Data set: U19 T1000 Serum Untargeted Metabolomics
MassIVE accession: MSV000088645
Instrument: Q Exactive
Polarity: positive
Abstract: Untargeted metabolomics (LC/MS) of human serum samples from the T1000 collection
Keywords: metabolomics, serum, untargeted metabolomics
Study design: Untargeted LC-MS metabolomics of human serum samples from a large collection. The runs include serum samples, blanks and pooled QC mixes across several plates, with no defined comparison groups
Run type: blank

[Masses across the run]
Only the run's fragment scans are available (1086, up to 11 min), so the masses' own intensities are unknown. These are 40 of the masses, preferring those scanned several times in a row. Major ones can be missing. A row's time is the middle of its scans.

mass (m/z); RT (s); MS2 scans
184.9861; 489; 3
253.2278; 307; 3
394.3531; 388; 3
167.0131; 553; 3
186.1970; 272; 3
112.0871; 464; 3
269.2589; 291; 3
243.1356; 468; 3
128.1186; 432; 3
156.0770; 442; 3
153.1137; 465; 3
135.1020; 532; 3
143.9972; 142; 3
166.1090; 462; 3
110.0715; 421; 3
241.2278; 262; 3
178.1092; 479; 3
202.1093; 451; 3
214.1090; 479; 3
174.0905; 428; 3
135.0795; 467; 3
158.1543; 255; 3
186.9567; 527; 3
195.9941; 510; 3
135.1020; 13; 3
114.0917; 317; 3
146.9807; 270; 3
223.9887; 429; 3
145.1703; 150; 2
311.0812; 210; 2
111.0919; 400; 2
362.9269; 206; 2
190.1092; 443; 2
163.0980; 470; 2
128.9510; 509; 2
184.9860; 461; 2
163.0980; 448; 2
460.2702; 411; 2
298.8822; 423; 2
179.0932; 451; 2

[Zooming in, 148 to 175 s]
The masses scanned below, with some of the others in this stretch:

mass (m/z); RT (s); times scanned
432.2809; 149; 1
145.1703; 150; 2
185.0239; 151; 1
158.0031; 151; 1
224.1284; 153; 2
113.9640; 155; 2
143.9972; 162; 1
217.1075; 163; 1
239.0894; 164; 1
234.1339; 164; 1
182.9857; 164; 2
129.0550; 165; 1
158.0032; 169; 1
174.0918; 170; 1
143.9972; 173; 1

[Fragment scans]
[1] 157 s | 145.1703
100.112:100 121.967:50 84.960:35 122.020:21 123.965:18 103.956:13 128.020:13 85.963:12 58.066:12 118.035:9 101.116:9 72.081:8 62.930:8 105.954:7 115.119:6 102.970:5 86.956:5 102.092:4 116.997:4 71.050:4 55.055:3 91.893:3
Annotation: Ion C8H21N2+, likely [M+H]+ of C8H20N2; structure open. Some main peaks are unassigned, so the spectrum may be mixed.

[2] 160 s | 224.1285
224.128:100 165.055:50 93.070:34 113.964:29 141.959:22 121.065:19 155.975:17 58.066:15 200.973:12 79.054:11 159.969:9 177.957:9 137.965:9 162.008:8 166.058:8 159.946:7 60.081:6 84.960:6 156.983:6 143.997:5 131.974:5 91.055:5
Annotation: Ion formula C12H18NO3+; adduct and structure open.

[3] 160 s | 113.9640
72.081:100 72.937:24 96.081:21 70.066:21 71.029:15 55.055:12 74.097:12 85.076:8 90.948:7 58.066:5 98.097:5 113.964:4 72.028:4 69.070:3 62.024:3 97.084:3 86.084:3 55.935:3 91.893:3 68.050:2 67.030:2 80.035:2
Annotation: No annotation.

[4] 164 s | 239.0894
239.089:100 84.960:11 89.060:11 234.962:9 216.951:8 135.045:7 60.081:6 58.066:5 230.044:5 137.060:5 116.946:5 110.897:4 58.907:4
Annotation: Ion formula C10H16NaO5+; adduct and structure open. Another ion of the same compound would help confirm this.

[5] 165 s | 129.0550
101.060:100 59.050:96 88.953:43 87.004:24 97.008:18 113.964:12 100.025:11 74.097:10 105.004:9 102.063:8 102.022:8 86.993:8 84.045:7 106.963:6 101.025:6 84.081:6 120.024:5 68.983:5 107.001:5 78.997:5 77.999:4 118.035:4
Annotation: Tentative composition C6H9O3+. Possibly formed in the source.
Fragment ions:
  101.060 = C5H9O2+
  59.050 = C3H7O+

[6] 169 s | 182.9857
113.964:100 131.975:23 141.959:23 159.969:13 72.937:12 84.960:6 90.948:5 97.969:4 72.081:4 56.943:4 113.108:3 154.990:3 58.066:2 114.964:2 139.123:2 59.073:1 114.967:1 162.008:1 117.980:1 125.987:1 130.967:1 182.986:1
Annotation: Reads as inorganic or metal-containing ion.

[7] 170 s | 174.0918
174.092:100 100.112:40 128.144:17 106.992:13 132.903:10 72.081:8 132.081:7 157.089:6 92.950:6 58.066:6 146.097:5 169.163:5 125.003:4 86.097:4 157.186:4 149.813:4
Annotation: Tentative composition C11H12NO+. A better scan would help confirm this.

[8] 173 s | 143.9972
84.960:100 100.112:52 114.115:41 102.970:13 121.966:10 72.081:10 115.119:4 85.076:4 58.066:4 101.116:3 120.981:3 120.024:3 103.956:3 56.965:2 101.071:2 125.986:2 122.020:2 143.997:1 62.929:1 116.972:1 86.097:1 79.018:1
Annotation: Unassigned.

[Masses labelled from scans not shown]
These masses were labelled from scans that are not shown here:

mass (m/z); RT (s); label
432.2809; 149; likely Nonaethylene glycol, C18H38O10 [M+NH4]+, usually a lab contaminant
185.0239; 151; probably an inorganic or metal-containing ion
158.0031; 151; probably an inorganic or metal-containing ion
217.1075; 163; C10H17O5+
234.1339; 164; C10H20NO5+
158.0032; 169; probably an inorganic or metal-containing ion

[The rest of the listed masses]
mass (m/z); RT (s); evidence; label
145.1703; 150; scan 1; probably C8H20N2 [M+H]+ (the spectrum may be mixed)
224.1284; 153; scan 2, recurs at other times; probably C12H18NO3+ (perhaps background, or a peak's tail)
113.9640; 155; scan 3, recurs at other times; unlabelled (perhaps background, or a peak's tail)
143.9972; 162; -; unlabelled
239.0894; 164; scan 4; probably C10H16NaO5+
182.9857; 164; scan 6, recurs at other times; probably an inorganic or metal-containing ion (perhaps background, or a peak's tail)
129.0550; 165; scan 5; tentatively C6H9O3+
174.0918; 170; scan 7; tentatively C11H12NO+
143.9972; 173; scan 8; unlabelled